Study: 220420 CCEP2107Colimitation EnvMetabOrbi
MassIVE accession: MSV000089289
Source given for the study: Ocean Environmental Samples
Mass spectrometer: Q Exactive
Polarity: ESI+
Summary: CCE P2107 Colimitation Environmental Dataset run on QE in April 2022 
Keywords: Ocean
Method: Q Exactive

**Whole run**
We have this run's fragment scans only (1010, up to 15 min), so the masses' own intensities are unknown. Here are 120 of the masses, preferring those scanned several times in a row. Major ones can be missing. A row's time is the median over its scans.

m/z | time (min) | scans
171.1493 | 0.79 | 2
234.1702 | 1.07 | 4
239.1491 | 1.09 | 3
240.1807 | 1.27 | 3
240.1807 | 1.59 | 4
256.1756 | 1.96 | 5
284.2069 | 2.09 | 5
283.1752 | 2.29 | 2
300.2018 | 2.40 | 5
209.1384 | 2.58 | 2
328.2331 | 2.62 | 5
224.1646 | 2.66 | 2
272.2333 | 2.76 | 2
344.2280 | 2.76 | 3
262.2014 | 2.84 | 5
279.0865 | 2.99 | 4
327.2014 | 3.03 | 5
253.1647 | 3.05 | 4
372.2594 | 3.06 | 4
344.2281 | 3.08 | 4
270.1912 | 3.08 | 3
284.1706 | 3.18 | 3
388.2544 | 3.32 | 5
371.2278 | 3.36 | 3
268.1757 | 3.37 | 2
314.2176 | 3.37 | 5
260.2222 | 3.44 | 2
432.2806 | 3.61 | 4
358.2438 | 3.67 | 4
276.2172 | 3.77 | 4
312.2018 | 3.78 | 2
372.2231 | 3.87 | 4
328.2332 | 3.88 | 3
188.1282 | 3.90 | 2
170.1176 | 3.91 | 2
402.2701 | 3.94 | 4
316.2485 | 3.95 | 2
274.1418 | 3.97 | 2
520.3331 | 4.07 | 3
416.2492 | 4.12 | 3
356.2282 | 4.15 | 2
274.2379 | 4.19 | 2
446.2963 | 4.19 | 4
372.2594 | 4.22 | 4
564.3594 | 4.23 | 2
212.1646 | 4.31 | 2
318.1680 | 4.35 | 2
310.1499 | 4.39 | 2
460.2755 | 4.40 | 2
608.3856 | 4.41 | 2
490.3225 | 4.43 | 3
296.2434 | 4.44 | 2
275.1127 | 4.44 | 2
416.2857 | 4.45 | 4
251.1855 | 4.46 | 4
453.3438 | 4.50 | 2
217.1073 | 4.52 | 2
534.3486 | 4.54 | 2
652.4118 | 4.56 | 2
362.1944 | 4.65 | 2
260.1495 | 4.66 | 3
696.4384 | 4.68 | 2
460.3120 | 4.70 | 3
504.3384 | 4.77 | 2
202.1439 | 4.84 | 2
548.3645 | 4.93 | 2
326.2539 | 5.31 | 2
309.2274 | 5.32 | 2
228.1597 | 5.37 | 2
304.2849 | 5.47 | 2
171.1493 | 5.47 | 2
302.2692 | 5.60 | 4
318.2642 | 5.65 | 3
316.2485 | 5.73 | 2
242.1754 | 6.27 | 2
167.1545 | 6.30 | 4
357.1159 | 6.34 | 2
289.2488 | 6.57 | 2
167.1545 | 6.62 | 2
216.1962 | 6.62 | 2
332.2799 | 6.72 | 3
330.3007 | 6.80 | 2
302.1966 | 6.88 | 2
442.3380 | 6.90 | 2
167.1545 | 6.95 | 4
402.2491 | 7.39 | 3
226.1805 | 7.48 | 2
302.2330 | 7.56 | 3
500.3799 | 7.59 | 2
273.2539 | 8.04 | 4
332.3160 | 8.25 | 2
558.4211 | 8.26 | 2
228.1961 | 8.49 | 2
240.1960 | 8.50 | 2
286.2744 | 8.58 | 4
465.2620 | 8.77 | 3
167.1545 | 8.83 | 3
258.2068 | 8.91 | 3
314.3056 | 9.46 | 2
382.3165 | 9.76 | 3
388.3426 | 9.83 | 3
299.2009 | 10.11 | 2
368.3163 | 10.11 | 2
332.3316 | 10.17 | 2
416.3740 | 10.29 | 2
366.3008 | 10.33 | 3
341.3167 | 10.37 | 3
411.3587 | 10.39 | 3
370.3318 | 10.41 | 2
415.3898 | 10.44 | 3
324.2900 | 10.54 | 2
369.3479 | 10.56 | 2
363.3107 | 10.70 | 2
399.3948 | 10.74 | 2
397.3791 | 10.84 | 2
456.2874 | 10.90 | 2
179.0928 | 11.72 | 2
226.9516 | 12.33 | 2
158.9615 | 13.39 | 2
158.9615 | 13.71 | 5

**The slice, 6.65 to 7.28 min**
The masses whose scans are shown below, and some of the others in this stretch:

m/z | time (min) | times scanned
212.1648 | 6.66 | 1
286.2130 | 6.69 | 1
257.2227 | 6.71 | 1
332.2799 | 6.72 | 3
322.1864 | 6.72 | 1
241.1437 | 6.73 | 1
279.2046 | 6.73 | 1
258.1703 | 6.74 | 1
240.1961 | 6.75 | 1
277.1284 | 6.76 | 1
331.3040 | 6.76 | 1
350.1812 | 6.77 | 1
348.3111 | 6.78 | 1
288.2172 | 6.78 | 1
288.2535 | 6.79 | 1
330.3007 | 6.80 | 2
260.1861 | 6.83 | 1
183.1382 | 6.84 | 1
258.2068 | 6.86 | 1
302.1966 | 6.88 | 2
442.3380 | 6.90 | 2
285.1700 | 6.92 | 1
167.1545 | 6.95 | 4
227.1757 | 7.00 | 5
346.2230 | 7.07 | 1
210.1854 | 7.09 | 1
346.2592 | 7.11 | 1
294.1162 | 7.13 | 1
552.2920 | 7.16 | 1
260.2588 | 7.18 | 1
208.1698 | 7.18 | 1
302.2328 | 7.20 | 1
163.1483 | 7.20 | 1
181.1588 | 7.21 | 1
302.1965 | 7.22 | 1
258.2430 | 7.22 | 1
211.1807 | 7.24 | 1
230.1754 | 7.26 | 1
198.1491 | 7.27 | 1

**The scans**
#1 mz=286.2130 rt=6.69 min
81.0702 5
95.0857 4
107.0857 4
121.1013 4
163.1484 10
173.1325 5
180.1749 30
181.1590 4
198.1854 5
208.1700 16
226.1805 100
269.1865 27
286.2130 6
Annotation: Ion C14H28N3O3+, likely [M+H]+ of C14H27N3O3; structure open. Estimated probability 0.91.
Annotated peaks:
  286.2130: C14H28N3O3+ (precursor)
  269.1865: C14H25N2O3+ (NH3 lost)
  226.1805: C13H24NO2+ (CH4N2O lost)
  208.1700: C13H22NO+ (CH6N2O2 lost)
  198.1854: C12H24NO+ (C2H4N2O2 lost)
  180.1749: C12H22N+ (C2H6N2O3 lost)
  173.1325: C13H17+
  163.1484: C12H19+ (C2H9N3O3 lost)
  107.0857: C8H11+ (C6H17N3O3 lost)
  95.0857: C7H11+ (C7H17N3O3 lost)
  81.0702: C6H9+

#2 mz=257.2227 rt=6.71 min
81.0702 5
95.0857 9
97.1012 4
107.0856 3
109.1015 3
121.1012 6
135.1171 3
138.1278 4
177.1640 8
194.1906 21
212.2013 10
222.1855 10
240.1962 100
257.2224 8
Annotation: Ion C14H29N2O2+, likely [M+H]+ of C14H28N2O2; structure open. Estimated probability 0.80.
Possible structures (probability):
  tetradecanediamide, NC(=O)CCCCCCCCCCCCC(N)=O as [M+H]+, p=0.44
  13-cyanotridecanoic acid, N#CCCCCCCCCCCCCC(=O)O as [M+NH4]+, p=0.07
  not listed, p=0.49
Annotated peaks:
  257.2224: C14H29N2O2+ (precursor)
  240.1962: C14H26NO2+ (NH3 lost)
  222.1855: C14H24NO+ (H2O + NH3 lost)
  212.2013: C13H26NO+ (CH3NO lost)
  194.1906: C13H24N+ (CH5NO2 lost)
  177.1640: C13H21+
  138.1278: C9H16N+ (C5H13NO2 lost)
  121.1012: C9H13+
  95.0857: C7H11+ (C7H18N2O2 lost)
  81.0702: C6H9+ (C8H20N2O2 lost)

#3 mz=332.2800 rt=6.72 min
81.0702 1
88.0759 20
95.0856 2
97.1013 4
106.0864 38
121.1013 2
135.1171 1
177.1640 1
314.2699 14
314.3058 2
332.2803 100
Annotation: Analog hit: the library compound | O=C(CCCCCCCCCO)N(CCO)CCO | [M+H]+ | delta +56.0626 | +C4H8. 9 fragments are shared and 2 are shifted. So [M+H]+ of C18H37NO4. The link is tentative.
Annotated peaks:
  332.2803: C18H38NO4+ (precursor)
  314.2699: C18H36NO3+ (H2O lost)
  135.1171: C10H15+
  106.0864: C4H12NO2+
  97.1013: C7H13+
  95.0856: C7H11+
  88.0759: C4H10NO+
  81.0702: C6H9+

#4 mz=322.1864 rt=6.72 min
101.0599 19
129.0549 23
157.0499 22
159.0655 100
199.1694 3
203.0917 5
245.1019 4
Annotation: The ion is C14H28NO7+. Estimated probability 0.97.
Annotated peaks:
  245.1019: C11H17O6+
  203.0917: C9H15O5+ (C5H13NO2 lost)
  159.0655: C7H11O4+ (C7H17NO3 lost)
  157.0499: C7H9O4+
  129.0549: C6H9O3+ (C8H19NO4 lost)
  101.0599: C5H9O2+

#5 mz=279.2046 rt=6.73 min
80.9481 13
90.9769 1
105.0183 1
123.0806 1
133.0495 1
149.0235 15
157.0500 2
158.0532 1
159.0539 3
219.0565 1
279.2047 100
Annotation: Elutes with scan 2, and the two masses fit one molecule, C14H28N2O2, as [M+H]+ there and [M+Na]+ here. The ion is then C14H28N2NaO2+.

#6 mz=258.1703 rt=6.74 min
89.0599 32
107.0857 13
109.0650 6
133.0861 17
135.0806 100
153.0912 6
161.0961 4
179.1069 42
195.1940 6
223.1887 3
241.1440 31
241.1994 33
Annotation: [M+NH4]+ of C13H20O4; a weak lead is 2-[2-[2-(3-methylphenoxy)ethoxy]ethoxy]ethanol, Cc1cccc(OCCOCCOCCO)c1 or something close to it. Estimated probability 0.52. Likely class: Phenol ethers.
Possible structures for C13H20O4 [M+NH4]+ (probability):
  2-[2-[2-(3-methylphenoxy)ethoxy]ethoxy]ethanol, Cc1cccc(OCCOCCOCCO)c1, p=0.27
  2-[2-[2-(4-methylphenoxy)ethoxy]ethoxy]ethanol, Cc1ccc(OCCOCCOCCO)cc1, p=0.10
  2-[2-[2-(2-methylphenoxy)ethoxy]ethoxy]ethanol, Cc1ccccc1OCCOCCOCCO, p=0.04
  not listed, p=0.59
Annotated peaks:
  241.1440: C13H21O4+ (NH3 lost)
  179.1069: C11H15O2+
  161.0961: C11H13O+
  153.0912: C9H13O2+ (C4H11NO2 lost)
  135.0806: C9H11O+
  133.0861: C6H13O3+ (C7H11NO lost)
  109.0650: C7H9O+ (C6H15NO3 lost)
  107.0857: C8H11+ (C5H13NO4 lost)
  89.0599: C4H9O2+ (C9H15NO2 lost)

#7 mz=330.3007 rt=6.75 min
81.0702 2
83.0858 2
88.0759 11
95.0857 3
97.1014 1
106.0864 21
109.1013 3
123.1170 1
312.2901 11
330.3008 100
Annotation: Level 3: related to the [M+H]+ ion of Thr-C15:0, CCCCCCCCCCCCCCC(=O)NC(C(=O)O)C(C)O, with +H2 -O (-13.9793 Da). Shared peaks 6, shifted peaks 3. So [M+H]+ of C19H39NO3. Most simply a carbonyl reduced to CH2, position undetermined.
Annotated peaks:
  330.3008: C19H40NO3+ (precursor)
  312.2901: C19H38NO2+ (H2O lost)
  123.1170: C9H15+
  109.1013: C8H13+
  106.0864: C4H12NO2+
  97.1014: C7H13+
  95.0857: C7H11+
  88.0759: C4H10NO+
  83.0858: C6H11+
  81.0702: C6H9+

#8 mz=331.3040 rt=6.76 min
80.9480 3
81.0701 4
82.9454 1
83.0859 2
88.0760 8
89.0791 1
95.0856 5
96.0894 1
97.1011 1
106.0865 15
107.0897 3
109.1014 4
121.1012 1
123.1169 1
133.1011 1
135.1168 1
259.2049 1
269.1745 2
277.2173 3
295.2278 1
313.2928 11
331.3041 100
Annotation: The ion is C19H40NO3+. What was isolated is the M+1 isotope of that ion. Estimated probability 0.97.

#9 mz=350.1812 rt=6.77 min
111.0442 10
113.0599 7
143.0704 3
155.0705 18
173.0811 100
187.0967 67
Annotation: Ion C15H28NO8+, likely [M+NH4]+ of C15H24O8; structure open. Estimated probability 0.99. Likely class: Carboxylic acids and derivatives.
Annotated peaks:
  187.0967: C9H15O4+ (C6H13NO4 lost)
  173.0811: C8H13O4+ (C7H15NO4 lost)
  155.0705: C8H11O3+ (C7H17NO5 lost)
  113.0599: C6H9O2+
  111.0442: C6H7O2+

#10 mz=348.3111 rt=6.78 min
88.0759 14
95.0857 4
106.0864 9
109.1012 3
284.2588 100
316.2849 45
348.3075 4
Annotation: The ion is C19H42NO4+. Estimated probability 0.97.
Annotated peaks:
  348.3075: C19H42NO4+ (precursor)
  316.2849: C18H38NO3+ (CH4O lost)
  284.2588: C17H34NO2+
  106.0864: C4H12NO2+
  88.0759: C4H10NO+

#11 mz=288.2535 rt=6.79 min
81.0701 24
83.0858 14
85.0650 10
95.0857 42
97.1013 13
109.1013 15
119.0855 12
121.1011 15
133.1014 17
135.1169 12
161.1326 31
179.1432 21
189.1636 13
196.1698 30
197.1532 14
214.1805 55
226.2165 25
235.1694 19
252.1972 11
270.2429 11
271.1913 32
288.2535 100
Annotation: Ion C16H34NO3+, likely [M+H]+ of C16H33NO3; structure open. Estimated probability 0.83.
Annotated peaks:
  288.2535: C16H34NO3+ (precursor)
  270.2429: C16H32NO2+ (H2O lost)
  226.2165: C14H28NO+ (C2H6O2 lost)
  214.1805: C12H24NO2+ (C4H10O lost)
  189.1636: C14H21+
  135.1169: C10H15+
  133.1014: C10H13+
  121.1011: C9H13+
  119.0855: C9H11+
  109.1013: C8H13+
  97.1013: C7H13+ (C9H21NO3 lost)
  95.0857: C7H11+
  85.0650: C5H9O+
  83.0858: C6H11+
  81.0701: C6H9+

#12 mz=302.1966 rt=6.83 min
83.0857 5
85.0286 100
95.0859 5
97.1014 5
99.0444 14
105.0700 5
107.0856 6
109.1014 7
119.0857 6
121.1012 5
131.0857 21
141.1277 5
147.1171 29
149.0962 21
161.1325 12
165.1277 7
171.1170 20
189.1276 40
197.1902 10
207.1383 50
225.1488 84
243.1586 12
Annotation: Level 3: CAR 8:1;O | C15H27NO5 | [M+H]+. The places of the oxygens and of any double bond are not determined.
Annotated peaks:
  243.1586: C13H23O4+ (C2H5NO lost)
  225.1488: C13H21O3+ (C2H7NO2 lost)
  207.1383: C13H19O2+
  197.1902: C13H25O+ (C2H3NO4 lost)
  189.1276: C13H17O+
  171.1170: C13H15+
  165.1277: C11H17O+ (C4H11NO4 lost)
  161.1325: C12H17+
  149.0962: C10H13O+
  147.1171: C11H15+
  141.1277: C9H17O+ (C6H11NO4 lost)
  131.0857: C10H11+
  121.1012: C9H13+ (C6H15NO5 lost)
  119.0857: C9H11+
  109.1014: C8H13+ (C7H15NO5 lost)
  107.0856: C8H11+ (C7H17NO5 lost)
  105.0700: C8H9+
  99.0444: C5H7O2+
  97.1014: C7H13+
  95.0859: C7H11+
  85.0286: C4H5O2+
  83.0857: C6H11+

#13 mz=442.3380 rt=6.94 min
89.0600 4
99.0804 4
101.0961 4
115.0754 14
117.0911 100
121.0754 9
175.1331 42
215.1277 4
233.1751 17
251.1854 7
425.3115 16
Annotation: Likely PPG (7), CC(O)COC(C)COC(C)COC(C)COC(C)COC(C)COC(C)CO (C21H44O8, [M+NH4]+). Estimated probability 0.75.
Possible structures for C21H44O8 [M+NH4]+ (probability):
  PPG (7), CC(O)COC(C)COC(C)COC(C)COC(C)COC(C)COC(C)CO, p=0.75
  CC(O)COCC(C)OCC(C)OCC(C)OCC(C)OCC(C)OCC(C)O, p=0.04
  not listed, p=0.21
Annotated peaks:
  425.3115: C21H45O8+ (NH3 lost)
  251.1854: C12H27O5+ (C9H21NO3 lost)
  233.1751: C12H25O4+
  215.1277: C11H19O4+
  175.1331: C9H19O3+
  117.0911: C6H13O2+
  115.0754: C6H11O2+
  101.0961: C6H13O+
  99.0804: C6H11O+
  89.0600: C4H9O2+ from *COC(C)CO

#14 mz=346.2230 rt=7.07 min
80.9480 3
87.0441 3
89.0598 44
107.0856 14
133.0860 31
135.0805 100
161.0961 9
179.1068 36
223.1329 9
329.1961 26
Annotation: [M+NH4]+ of C17H28O6; a weak lead is Cc1ccc(OCCOCCOCCOCCOCCO)cc1 or something close to it. Estimated probability 0.51.
Possible structures for C17H28O6 [M+NH4]+ (probability):
  Cc1ccc(OCCOCCOCCOCCOCCO)cc1, p=0.33
  Cc1cccc(OCCOCCOCCOCCOCCO)c1 (in silico), p=0.04
  Cc1ccccc1OCCOCCOCCOCCOCCO (in silico), p=0.03
  not listed, p=0.60
Annotated peaks:
  329.1961: C17H29O6+ (NH3 lost)
  179.1068: C11H15O2+
  161.0961: C11H13O+
  135.0805: C9H11O+
  133.0860: C6H13O3+
  107.0856: C8H11+
  89.0598: C4H9O2+

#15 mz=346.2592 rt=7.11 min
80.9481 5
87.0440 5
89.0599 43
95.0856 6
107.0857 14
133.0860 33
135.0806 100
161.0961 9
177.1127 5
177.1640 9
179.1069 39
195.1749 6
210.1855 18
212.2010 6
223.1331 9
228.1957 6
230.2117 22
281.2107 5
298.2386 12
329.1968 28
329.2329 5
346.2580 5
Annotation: Tentative composition C18H36NO5+. Estimated probability 0.84.
Annotated peaks:
  346.2580: C18H36NO5+ (precursor)
  329.2329: C18H33O5+ (NH3 lost)
  298.2386: C17H32NO3+ (CH4O2 lost)
  281.2107: C17H29O3+
  230.2117: C13H28NO2+ (C5H8O3 lost)
  228.1957: C13H26NO2+ (C5H10O3 lost)
  212.2010: C13H26NO+ (C5H10O4 lost)
  210.1855: C13H24NO+ (C5H12O4 lost)
  195.1749: C13H23O+ (C5H13NO4 lost)
  179.1069: C11H15O2+
  177.1640: C13H21+
  161.0961: C11H13O+
  135.0806: C9H11O+
  107.0857: C8H11+
  95.0856: C7H11+
  87.0440: C4H7O2+

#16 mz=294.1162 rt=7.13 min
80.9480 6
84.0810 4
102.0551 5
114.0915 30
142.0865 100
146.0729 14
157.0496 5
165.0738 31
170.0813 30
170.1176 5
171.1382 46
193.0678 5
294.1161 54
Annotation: Ion C15H20NO3S+, likely [M+H]+ of C15H19NO3S; structure open. Estimated probability 0.93.
Annotated peaks:
  294.1161: C15H20NO3S+ (precursor)
  193.0678: C11H13OS+ (C4H7NO2 lost)
  170.1176: C9H16NO2+ (C6H4OS lost)
  170.0813: C8H12NO3+ (C7H8S lost)
  165.0738: C10H13S+ (C5H7NO3 lost)
  146.0729: C10H10O+•
  142.0865: C7H12NO2+ (C8H8OS lost)
  114.0915: C6H12NO+ (C9H8O2S lost)
  102.0551: C4H8NO2+ (C11H12OS lost)
  84.0810: C5H10N+

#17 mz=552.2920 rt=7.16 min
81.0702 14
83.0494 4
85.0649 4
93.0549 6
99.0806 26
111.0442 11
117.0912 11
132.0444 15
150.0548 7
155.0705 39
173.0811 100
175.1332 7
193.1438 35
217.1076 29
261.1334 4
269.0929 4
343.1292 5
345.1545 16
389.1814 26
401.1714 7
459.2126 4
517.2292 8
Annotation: Tentative composition C27H42N3O9+. Another ion of the same compound would help confirm this. Estimated probability 0.57.
Annotated peaks:
  459.2126: C24H31N2O7+
  389.1814: C18H29O9+ (C9H13N3 lost)
  345.1545: C16H25O8+
  217.1076: C10H17O5+
  193.1438: C9H21O4+
  175.1332: C9H19O3+
  173.0811: C8H13O4+
  155.0705: C8H11O3+
  150.0548: C8H8NO2+
  132.0444: C8H6NO+
  117.0912: C6H13O2+
  111.0442: C6H7O2+
  99.0806: C6H11O+
  93.0549: C3H9O3+
  85.0649: C5H9O+
  81.0702: C6H9+

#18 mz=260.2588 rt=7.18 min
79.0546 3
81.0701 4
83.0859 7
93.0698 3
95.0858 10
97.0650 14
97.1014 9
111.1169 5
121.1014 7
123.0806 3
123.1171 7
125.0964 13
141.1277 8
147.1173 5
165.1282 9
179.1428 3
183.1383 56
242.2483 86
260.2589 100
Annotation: The ion is C15H34NO2+. Estimated probability 0.99.
Annotated peaks:
  260.2589: C15H34NO2+ (precursor)
  242.2483: C15H32NO+ (H2O lost)
  141.1277: C9H17O+
  125.0964: C8H13O+
  123.1171: C9H15+
  121.1014: C9H13+
  111.1169: C8H15+
  97.1014: C7H13+
  97.0650: C6H9O+
  95.0858: C7H11+
  83.0859: C6H11+
  81.0701: C6H9+

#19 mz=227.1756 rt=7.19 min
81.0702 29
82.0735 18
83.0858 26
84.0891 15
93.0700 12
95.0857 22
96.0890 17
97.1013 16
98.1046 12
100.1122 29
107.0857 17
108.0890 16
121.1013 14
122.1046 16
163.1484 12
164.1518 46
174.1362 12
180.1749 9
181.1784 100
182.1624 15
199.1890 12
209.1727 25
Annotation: Small ions: 163.1484 C12H19+, 121.1013 C9H13+, 107.0857 C8H11+, 100.1122 C6H14N+, 97.1013 C7H13+, 95.0857 C7H11+, 93.0700 C7H9+, 83.0858 C6H11+, 81.0702 C6H9+.

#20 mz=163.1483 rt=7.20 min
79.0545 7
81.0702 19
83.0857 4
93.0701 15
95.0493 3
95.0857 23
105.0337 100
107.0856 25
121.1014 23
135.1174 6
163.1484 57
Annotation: Tentative composition C12H19+. Estimated probability 0.81.
Annotated peaks:
  163.1484: C12H19+ (precursor)
  135.1174: C10H15+ (C2H4 lost)
  121.1014: C9H13+ (C3H6 lost)
  107.0856: C8H11+ (C4H8 lost)
  95.0857: C7H11+ (C5H8 lost)
  93.0701: C7H9+ (C5H10 lost)
  83.0857: C6H11+ (C6H8 lost)
  81.0702: C6H9+ (C6H10 lost)
  79.0545: C6H7+ (C6H12 lost)

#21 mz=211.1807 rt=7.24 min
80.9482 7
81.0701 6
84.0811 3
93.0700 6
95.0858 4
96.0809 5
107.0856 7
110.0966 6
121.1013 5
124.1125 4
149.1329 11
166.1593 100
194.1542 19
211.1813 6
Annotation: The ion is C12H23N2O+. Estimated probability 1.00.
Annotated peaks:
  211.1813: C12H23N2O+ (precursor)
  194.1542: C12H20NO+ (NH3 lost)
  166.1593: C11H20N+ (CH3NO lost)
  149.1329: C11H17+ (CH6N2O lost)
  121.1013: C9H13+ (C3H10N2O lost)
  110.0966: C7H12N+ (C5H11NO lost)
  107.0856: C8H11+ (C4H12N2O lost)
  96.0809: C6H10N+ (C6H13NO lost)
  93.0700: C7H9+ (C5H14N2O lost)
  81.0701: C6H9+ (C6H14N2O lost)

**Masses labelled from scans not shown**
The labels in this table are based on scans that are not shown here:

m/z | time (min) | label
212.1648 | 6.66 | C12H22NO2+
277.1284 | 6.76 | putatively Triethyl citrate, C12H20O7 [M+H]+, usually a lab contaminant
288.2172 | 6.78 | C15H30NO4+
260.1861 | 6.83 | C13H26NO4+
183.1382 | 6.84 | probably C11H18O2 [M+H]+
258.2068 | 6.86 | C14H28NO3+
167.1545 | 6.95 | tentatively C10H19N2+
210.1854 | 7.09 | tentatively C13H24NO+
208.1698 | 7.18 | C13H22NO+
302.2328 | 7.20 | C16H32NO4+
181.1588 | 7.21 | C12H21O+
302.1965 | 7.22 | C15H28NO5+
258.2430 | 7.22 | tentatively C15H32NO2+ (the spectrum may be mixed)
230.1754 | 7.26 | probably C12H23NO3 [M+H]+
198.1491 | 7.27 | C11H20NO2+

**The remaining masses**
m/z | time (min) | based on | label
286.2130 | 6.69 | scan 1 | probably C14H27N3O3 [M+H]+
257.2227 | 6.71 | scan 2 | probably C14H28N2O2 [M+H]+
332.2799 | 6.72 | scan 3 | probably C18H37NO4 [M+H]+
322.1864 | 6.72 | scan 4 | C14H28NO7+
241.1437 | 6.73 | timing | probably [M+H]+ of the molecule that gives 258.1703 (C13H20O4), usually a lab contaminant
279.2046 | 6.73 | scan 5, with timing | probably [M+Na]+ of the molecule that gives 257.2227 (C14H28N2O2)
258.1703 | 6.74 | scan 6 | tentatively 2-[2-[2-(3-methylphenoxy)ethoxy]ethoxy]ethanol or an isomer, C13H20O4 [M+NH4]+, usually a lab contaminant
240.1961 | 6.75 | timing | probably [M+H-NH3]+ of the molecule that gives 257.2227 (C14H28N2O2)
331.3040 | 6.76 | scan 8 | perhaps an isotope peak of C19H40NO3+
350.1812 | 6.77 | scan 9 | probably C15H24O8 [M+NH4]+
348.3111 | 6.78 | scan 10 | C19H42NO4+
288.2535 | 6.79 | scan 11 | probably C16H33NO3 [M+H]+
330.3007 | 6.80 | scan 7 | probably C19H39NO3 [M+H]+
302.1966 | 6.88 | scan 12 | CAR 8:1;O, C15H27NO5 [M+H]+
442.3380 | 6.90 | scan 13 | likely PPG (7), C21H44O8 [M+NH4]+, usually a lab contaminant
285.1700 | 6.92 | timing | probably [M+H-NH3]+ of the molecule that gives 302.1966 (CAR 8:1;O)
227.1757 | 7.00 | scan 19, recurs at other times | unassigned (perhaps background, or a peak's tail)
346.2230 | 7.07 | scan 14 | tentatively Cc1ccc(OCCOCCOCCOCCOCCO)cc1 or an isomer, C17H28O6 [M+NH4]+, usually a lab contaminant
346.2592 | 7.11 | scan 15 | tentatively C18H36NO5+
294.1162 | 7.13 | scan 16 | probably C15H19NO3S [M+H]+
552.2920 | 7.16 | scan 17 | tentatively C27H42N3O9+
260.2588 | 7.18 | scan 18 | C15H34NO2+
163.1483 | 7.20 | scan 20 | tentatively C12H19+
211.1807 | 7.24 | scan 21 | C12H23N2O+

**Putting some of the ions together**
- At 6.71 min, 3 masses probably come from one molecule, C14H28N2O2: 257.2227 [M+H]+, 279.2046 [M+Na]+ and 240.1961 [M+H-NH3]+.
- At 6.74 min, 2 masses probably come from one molecule, tentatively 2-[2-[2-(3-methylphenoxy)ethoxy]ethoxy]ethanol or an isomer (C13H20O4), usually a lab contaminant: 258.1703 [M+NH4]+ and 241.1437 [M+H]+.
- At 6.88 min, 2 masses probably come from one molecule, CAR 8:1;O (C15H27NO5): 302.1966 [M+H]+ and 285.1700 [M+H-NH3]+.